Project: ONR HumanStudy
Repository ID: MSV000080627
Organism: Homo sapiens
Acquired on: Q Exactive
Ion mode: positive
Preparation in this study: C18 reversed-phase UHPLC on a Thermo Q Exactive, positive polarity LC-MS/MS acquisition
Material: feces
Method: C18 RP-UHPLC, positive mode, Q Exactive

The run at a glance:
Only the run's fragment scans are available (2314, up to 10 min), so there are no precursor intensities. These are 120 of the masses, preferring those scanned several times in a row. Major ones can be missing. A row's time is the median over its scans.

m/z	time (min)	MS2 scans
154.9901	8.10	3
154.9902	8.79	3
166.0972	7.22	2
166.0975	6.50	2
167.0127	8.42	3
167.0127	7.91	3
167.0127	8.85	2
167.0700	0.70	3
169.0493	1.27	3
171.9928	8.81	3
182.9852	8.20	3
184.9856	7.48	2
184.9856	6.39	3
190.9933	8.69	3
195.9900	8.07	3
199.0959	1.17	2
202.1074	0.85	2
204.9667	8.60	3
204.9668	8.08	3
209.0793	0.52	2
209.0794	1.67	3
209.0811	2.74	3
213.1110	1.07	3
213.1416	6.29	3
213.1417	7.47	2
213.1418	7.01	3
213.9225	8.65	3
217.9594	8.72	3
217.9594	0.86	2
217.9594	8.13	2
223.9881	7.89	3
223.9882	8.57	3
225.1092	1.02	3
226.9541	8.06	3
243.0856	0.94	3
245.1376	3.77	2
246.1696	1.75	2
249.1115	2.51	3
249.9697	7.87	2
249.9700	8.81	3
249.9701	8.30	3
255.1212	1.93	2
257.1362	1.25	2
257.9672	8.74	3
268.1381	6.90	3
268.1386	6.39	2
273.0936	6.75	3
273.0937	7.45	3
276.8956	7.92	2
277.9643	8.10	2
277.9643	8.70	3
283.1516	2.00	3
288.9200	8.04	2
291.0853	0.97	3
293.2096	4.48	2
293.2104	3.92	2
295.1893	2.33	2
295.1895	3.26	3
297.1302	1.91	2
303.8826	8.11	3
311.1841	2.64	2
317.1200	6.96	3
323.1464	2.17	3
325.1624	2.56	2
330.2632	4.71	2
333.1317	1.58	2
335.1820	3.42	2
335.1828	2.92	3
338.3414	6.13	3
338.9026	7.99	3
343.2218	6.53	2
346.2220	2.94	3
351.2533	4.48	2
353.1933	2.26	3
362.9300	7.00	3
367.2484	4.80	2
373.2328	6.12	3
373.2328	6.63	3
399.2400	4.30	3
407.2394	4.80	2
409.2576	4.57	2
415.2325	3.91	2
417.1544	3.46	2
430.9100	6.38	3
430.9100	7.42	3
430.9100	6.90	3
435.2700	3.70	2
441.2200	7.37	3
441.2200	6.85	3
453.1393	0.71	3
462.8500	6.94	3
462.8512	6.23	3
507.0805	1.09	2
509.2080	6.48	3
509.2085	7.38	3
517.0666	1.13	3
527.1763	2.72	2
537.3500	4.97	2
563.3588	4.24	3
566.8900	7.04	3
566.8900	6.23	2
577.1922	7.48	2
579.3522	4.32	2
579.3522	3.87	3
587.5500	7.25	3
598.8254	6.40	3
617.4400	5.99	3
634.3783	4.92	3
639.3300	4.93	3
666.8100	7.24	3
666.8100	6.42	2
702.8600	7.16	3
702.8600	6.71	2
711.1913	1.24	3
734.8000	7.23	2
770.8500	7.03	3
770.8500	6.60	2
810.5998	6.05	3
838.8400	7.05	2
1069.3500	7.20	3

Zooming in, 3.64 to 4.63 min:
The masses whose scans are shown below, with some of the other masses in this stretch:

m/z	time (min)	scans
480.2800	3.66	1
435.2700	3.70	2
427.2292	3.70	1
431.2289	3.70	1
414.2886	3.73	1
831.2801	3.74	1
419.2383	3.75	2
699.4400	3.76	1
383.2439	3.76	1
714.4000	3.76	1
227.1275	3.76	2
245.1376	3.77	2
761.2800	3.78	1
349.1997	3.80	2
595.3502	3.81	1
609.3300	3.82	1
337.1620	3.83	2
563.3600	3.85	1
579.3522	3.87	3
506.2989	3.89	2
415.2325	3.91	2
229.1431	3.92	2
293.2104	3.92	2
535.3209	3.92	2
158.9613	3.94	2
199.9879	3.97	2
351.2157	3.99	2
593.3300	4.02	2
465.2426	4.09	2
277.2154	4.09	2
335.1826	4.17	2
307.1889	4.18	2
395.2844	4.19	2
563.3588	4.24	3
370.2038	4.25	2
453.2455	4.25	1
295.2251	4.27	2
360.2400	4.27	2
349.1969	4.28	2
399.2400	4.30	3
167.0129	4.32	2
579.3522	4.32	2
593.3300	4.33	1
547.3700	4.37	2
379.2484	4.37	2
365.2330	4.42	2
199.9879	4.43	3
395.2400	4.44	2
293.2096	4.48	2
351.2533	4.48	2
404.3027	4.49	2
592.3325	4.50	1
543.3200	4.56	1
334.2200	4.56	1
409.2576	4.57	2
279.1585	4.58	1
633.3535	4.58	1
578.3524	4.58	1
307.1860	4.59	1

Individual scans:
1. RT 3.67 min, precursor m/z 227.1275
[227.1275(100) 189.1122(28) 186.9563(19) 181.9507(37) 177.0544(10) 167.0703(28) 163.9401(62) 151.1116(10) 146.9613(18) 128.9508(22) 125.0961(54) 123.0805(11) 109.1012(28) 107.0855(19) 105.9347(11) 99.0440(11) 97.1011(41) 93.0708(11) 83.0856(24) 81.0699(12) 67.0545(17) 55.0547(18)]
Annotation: Composition C12H19O4+; not identified further. Possibly formed in the source.
Assigned peaks:
- 55.0547 = C4H7+
- 67.0545 = C5H7+
- 81.0699 = C6H9+
- 83.0856 = C6H11+
- 93.0708 = C7H9+
- 97.1011 = C7H13+
- 99.0440 = C5H7O2+
- 107.0855 = C8H11+
- 109.1012 = C8H13+
- 151.1116 = C10H15O+ (C2H4O3 lost)
- 167.0703 = C9H11O3+ (C3H8O lost)
- 189.1122 = C9H17O4+ (C3H2 lost)
- 227.1275 = C12H19O4+ (precursor)

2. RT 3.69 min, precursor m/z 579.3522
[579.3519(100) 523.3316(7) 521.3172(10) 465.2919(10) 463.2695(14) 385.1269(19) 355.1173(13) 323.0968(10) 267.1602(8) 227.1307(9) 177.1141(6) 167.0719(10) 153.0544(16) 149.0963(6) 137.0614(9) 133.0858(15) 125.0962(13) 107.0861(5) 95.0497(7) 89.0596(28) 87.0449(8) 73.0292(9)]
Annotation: Best ion formula, uncertain: C30H52NaO9+. Another ion of the same compound would help confirm this.
Assigned peaks:
- 73.0292 = C3H5O2+
- 87.0449 = C4H7O2+
- 89.0596 = C4H9O2+
- 95.0497 = C6H7O+
- 107.0861 = C8H11+
- 133.0858 = C6H13O3+
- 149.0963 = C10H13O+
- 153.0544 = C8H9O3+
- 267.1602 = C15H23O4+
- 463.2695 = C24H40NaO7+
- 579.3519 = C30H52NaO9+ (precursor)

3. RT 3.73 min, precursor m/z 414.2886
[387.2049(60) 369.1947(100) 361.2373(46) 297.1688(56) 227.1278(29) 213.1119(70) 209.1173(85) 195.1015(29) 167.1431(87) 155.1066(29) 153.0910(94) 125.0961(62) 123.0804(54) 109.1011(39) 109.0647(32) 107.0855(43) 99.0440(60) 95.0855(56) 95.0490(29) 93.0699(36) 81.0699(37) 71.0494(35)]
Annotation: Low-mass fragments fit 109.1011 C8H13+, 107.0855 C8H11+, 95.0855 C7H11+, 93.0699 C7H9+, 81.0699 C6H9+. No formula scored well. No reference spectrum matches.

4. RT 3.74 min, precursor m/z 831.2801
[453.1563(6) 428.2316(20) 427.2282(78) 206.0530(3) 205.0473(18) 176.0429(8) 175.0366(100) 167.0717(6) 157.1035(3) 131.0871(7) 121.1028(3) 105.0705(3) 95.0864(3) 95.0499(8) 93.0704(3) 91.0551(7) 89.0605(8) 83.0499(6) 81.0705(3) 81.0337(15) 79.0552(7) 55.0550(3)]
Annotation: Low-mass fragments fit 95.0499 C6H7O+, 91.0551 C7H7+, 89.0605 C4H9O2+, 83.0499 C5H7O+, 79.0552 C6H7+. No formula scored well. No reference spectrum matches.

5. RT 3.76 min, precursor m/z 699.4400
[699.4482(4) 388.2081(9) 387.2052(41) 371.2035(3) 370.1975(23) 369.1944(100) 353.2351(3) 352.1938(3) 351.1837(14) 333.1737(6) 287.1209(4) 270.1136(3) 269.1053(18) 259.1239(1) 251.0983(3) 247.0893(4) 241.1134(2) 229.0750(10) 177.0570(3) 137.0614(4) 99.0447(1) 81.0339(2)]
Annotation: No formula scored well. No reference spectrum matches.

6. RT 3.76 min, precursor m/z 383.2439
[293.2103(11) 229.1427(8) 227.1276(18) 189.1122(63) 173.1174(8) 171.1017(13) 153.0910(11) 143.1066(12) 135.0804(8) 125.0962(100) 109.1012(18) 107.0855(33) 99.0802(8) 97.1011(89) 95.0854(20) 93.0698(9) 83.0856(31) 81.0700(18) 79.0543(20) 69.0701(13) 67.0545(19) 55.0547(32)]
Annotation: Likely formula C21H34O6 ([M+H]+, ion C21H35O6+).
Assigned peaks:
- 55.0547 = C4H7+
- 67.0545 = C5H7+
- 69.0701 = C5H9+
- 79.0543 = C6H7+
- 81.0700 = C6H9+
- 83.0856 = C6H11+
- 93.0698 = C7H9+
- 95.0854 = C7H11+
- 97.1011 = C7H13+
- 99.0802 = C6H11O+
- 107.0855 = C8H11+
- 109.1012 = C8H13+
- 143.1066 = C8H15O2+
- 153.0910 = C9H13O2+
- 171.1017 = C9H15O3+
- 173.1174 = C9H17O3+
- 189.1122 = C9H17O4+
- 227.1276 = C12H19O4+
- 229.1427 = C12H21O4+
- 293.2103 = C18H29O3+ (C3H6O3 lost)

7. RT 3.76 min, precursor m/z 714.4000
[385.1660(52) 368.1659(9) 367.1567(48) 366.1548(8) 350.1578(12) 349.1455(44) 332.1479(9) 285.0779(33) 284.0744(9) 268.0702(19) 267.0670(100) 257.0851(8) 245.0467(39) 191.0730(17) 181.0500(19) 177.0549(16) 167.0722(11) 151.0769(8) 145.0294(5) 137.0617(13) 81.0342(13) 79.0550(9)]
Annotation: Low-mass fragments fit 81.0342 C5H5O+, 79.0550 C6H7+. No formula scored well. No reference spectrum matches.

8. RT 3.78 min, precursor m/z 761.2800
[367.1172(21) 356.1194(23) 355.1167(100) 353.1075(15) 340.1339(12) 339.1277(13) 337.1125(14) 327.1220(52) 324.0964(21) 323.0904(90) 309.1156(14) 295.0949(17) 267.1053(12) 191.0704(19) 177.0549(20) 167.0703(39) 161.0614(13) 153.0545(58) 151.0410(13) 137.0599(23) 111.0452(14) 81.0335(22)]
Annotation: Likely formula C41H44O14 ([M+H]+, ion C41H45O14+).
Assigned peaks:
- 81.0335 = C5H5O+
- 111.0452 = C6H7O2+
- 137.0599 = C8H9O2+
- 153.0545 = C8H9O3+
- 167.0703 = C9H11O3+
- 177.0549 = C10H9O3+
- 191.0704 = C11H11O3+
- 267.1053 = C10H19O8+
- 295.0949 = C18H15O4+
- 309.1156 = C12H21O9+
- 323.0904 = C19H15O5+
- 327.1220 = C19H19O5+
- 337.1125 = C13H21O10+
- 339.1277 = C13H23O10+
- 353.1075 = C13H21O11+
- 355.1167 = C20H19O6+
- 367.1172 = C21H19O6+

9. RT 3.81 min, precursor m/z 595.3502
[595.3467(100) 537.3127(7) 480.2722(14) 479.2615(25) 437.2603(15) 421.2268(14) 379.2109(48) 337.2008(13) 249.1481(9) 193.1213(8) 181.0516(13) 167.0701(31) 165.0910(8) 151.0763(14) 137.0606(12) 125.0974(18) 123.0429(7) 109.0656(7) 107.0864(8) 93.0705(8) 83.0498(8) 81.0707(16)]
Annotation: Low-mass fragments fit 151.0763 C9H11O2+, 109.0656 C7H9O+, 107.0864 C8H11+, 93.0705 C7H9+, 83.0498 C5H7O+, 81.0707 C6H9+. No formula scored well. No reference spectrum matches.

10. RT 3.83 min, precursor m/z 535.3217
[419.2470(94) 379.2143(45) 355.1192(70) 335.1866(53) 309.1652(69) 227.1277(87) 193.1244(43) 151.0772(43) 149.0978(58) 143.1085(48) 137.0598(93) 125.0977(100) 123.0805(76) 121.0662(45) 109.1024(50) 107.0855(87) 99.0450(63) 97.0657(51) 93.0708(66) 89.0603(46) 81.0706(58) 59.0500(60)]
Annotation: Low-mass fragments fit 107.0855 C8H11+, 99.0450 C5H7O2+, 97.0657 C6H9O+, 93.0708 C7H9+, 89.0603 C4H9O2+, 81.0706 C6H9+, 59.0500 C3H7O+. Often a marker: 89.0603 (polyethylene glycol unit); isomers are possible. No formula scored well. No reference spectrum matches.

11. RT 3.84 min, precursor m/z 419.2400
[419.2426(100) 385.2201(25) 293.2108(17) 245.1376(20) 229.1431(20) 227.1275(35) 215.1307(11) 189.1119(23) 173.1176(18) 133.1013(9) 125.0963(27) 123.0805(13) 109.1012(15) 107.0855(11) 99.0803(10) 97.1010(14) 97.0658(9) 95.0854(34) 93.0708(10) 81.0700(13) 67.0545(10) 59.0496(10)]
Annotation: Low-mass fragments fit 133.1013 C10H13+, 109.1012 C8H13+, 107.0855 C8H11+, 97.1010 C7H13+, 97.0658 C6H9O+, 95.0854 C7H11+, 93.0708 C7H9+, 81.0700 C6H9+, 67.0545 C5H7+, 59.0496 C3H7O+. Ranked ion formulas (unconfirmed): C19H35N2O8+ 0.13; C24H35O6+ 0.11. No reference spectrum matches.

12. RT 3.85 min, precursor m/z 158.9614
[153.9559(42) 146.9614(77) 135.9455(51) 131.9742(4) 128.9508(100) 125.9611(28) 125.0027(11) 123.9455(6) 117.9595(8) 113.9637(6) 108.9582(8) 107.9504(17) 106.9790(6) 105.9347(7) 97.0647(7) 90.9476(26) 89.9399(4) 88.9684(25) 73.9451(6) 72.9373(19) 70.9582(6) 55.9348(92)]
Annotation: Likely salt cluster ion.

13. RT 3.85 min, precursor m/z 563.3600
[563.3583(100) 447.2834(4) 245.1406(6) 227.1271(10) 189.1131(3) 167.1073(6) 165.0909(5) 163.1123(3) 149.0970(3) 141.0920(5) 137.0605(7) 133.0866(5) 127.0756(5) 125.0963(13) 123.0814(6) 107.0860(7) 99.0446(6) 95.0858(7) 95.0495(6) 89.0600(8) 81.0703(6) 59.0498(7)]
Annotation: Low-mass fragments fit 163.1123 C11H15O+, 149.0970 C10H13O+, 141.0920 C8H13O2+, 133.0866 C6H13O3+, 107.0860 C8H11+, 99.0446 C5H7O2+, 95.0858 C7H11+, 89.0600 C4H9O2+, 81.0703 C6H9+, 59.0498 C3H7O+. Often a marker: 133.0866 (polyethylene glycol unit), 89.0600 (polyethylene glycol unit); isomers are possible. No formula scored well. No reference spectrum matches.

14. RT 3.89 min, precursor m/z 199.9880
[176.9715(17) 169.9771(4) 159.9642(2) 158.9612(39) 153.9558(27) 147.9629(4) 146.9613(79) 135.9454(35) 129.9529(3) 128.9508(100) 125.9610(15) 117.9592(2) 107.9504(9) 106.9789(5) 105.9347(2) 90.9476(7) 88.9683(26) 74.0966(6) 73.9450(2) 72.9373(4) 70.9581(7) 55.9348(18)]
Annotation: Likely inorganic or metal-containing ion.

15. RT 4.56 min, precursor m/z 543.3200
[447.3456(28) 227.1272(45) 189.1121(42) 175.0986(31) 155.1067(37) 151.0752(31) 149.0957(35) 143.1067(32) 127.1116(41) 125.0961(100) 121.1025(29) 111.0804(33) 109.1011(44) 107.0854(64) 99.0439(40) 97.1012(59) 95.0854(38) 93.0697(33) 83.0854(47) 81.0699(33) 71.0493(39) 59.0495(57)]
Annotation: Best ion formula, uncertain: C28H47O10+. A better scan would help confirm this.
Assigned peaks:
- 59.0495 = C3H7O+
- 71.0493 = C4H7O+
- 81.0699 = C6H9+
- 83.0854 = C6H11+
- 93.0697 = C7H9+
- 95.0854 = C7H11+
- 97.1012 = C7H13+
- 99.0439 = C5H7O2+
- 107.0854 = C8H11+
- 109.1011 = C8H13+
- 111.0804 = C7H11O+
- 127.1116 = C8H15O+
- 143.1067 = C8H15O2+
- 149.0957 = C10H13O+
- 151.0752 = C9H11O2+
- 155.1067 = C9H15O2+
- 189.1121 = C9H17O4+
- 227.1272 = C12H19O4+

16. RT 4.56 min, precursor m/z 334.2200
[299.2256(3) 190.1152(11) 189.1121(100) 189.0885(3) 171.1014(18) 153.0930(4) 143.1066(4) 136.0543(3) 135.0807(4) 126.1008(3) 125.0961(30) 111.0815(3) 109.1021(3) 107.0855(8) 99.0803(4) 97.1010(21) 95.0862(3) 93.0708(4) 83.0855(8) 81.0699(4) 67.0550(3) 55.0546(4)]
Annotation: [M+NH4]+ of C16H28O6; a weak lead is 9-(hexanoyloxymethoxy)-9-oxononanoic acid, CCCCCC(=O)OCOC(=O)CCCCCCCC(=O)O or something close to it.
Ranked candidates for C16H28O6 [M+NH4]+:
- 9-(hexanoyloxymethoxy)-9-oxononanoic acid, CCCCCC(=O)OCOC(=O)CCCCCCCC(=O)O (0.29)
- something else (0.71)
Assigned peaks:
- 55.0546 = C4H7+
- 81.0699 = C6H9+
- 83.0855 = C6H11+
- 97.1010 = C7H13+
- 107.0855 = C8H11+
- 143.1066 = C8H15O2+
- 171.1014 = C9H15O3+
- 189.1121 = C9H17O4+

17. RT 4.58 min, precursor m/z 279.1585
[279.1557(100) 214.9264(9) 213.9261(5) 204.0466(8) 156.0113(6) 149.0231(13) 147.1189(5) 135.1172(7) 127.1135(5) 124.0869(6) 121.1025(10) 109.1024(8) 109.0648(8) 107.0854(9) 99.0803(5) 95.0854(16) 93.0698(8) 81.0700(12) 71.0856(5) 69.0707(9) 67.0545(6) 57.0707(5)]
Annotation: Low-mass fragments fit 135.1172 C10H15+, 107.0854 C8H11+, 95.0854 C7H11+, 93.0698 C7H9+, 81.0700 C6H9+, 71.0856 C5H11+, 69.0707 C5H9+, 67.0545 C5H7+, 57.0707 C4H9+. Ranked ion formulas (unconfirmed): C16H23O4+ 0.26. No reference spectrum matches.

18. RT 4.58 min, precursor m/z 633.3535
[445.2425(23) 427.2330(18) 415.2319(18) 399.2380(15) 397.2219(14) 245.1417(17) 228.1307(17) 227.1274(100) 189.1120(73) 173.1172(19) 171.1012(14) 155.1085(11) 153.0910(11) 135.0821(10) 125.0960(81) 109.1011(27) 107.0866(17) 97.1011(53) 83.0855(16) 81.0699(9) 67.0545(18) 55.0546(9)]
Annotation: Low-mass fragments fit 109.1011 C8H13+, 107.0866 C8H11+, 97.1011 C7H13+, 83.0855 C6H11+, 81.0699 C6H9+, 67.0545 C5H7+, 55.0546 C4H7+. No formula scored well. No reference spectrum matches.

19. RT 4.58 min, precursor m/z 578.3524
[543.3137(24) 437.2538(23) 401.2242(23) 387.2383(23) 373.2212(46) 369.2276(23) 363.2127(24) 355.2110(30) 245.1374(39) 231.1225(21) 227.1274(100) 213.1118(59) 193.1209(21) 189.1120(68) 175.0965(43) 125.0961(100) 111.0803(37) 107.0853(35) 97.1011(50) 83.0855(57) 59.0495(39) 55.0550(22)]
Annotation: Best ion formula, uncertain: C28H52NO11+.
Assigned peaks:
- 55.0550 = C4H7+
- 59.0495 = C3H7O+
- 83.0855 = C6H11+
- 97.1011 = C7H13+
- 107.0853 = C8H11+
- 111.0803 = C7H11O+
- 175.0965 = C8H15O4+
- 189.1120 = C9H17O4+
- 193.1209 = C12H17O2+
- 213.1118 = C11H17O4+
- 227.1274 = C12H19O4+
- 231.1225 = C11H19O5+
- 245.1374 = C12H21O5+
- 355.2110 = C19H31O6+
- 369.2276 = C20H33O6+
- 373.2212 = C19H33O7+
- 387.2383 = C20H35O7+
- 543.3137 = C28H47O10+ (H2O + NH3 lost)

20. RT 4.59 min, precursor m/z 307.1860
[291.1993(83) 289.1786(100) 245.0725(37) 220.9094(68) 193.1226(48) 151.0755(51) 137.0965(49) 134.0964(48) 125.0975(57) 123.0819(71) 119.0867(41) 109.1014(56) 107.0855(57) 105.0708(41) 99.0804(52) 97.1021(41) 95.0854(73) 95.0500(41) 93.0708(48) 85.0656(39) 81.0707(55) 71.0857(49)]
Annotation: Low-mass fragments fit 134.0964 C9H12N+, 119.0867 C9H11+, 109.1014 C8H13+, 107.0855 C8H11+, 105.0708 C8H9+, 97.1021 C7H13+, 95.0854 C7H11+, 95.0500 C6H7O+, 93.0708 C7H9+, 85.0656 C5H9O+, 81.0707 C6H9+, 71.0857 C5H11+. No formula scored well. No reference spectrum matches.

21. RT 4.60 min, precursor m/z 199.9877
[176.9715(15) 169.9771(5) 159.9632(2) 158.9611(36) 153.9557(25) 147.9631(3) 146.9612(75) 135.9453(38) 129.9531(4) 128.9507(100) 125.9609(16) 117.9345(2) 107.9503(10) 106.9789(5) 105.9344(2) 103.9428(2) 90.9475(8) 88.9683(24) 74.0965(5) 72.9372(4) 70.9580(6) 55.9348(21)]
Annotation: Likely inorganic or metal-containing ion.

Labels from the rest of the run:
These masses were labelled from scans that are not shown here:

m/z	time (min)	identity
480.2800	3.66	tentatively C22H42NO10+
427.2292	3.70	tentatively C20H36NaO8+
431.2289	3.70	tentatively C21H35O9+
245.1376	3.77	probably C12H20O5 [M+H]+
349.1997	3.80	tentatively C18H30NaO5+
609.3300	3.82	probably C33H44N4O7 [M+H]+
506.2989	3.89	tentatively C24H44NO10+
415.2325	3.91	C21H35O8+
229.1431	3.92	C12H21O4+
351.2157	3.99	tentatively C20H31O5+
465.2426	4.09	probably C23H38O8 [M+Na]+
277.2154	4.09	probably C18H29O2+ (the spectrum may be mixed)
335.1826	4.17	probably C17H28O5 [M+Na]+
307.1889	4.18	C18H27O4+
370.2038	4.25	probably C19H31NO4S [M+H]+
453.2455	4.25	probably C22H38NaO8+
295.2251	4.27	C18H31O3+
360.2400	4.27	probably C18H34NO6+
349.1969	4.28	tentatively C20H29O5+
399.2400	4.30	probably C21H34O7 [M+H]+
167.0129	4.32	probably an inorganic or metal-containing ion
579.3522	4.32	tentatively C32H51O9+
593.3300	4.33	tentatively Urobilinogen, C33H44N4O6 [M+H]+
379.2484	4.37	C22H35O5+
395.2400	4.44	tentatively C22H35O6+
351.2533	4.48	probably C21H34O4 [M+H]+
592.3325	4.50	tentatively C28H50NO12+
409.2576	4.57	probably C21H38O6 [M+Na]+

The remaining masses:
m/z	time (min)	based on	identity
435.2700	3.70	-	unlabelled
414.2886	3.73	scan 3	unlabelled
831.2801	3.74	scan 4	unlabelled
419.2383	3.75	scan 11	unlabelled
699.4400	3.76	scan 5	unlabelled
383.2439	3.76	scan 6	probably C21H34O6 [M+H]+
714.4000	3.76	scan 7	unlabelled
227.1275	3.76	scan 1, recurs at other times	C12H19O4+ (perhaps background, or a peak's tail)
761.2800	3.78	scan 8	probably C41H44O14 [M+H]+
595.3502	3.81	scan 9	unlabelled
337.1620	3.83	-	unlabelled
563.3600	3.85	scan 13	unlabelled
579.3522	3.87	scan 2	tentatively C30H52NaO9+
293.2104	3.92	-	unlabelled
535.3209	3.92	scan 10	unlabelled
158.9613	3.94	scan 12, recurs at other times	probably a salt cluster ion (perhaps background, or a peak's tail)
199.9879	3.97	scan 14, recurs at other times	probably an inorganic or metal-containing ion (perhaps background, or a peak's tail)
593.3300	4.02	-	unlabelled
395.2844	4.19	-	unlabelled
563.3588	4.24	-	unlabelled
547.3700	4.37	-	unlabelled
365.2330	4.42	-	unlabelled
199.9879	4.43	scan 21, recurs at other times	probably an inorganic or metal-containing ion (perhaps background, or a peak's tail)
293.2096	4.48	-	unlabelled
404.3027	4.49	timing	probably [M+NH4]+ of the molecule that gives 409.2576 (C21H38O6)
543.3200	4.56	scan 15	tentatively C28H47O10+
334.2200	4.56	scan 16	tentatively 9-(hexanoyloxymethoxy)-9-oxononanoic acid or an isomer, C16H28O6 [M+NH4]+
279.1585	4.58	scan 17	unlabelled
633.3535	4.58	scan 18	unlabelled
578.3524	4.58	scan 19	tentatively C28H52NO11+
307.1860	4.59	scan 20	unlabelled

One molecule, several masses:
- At 4.57 min, 2 masses probably come from one molecule, C21H38O6: 409.2576 [M+Na]+ and 404.3027 [M+NH4]+.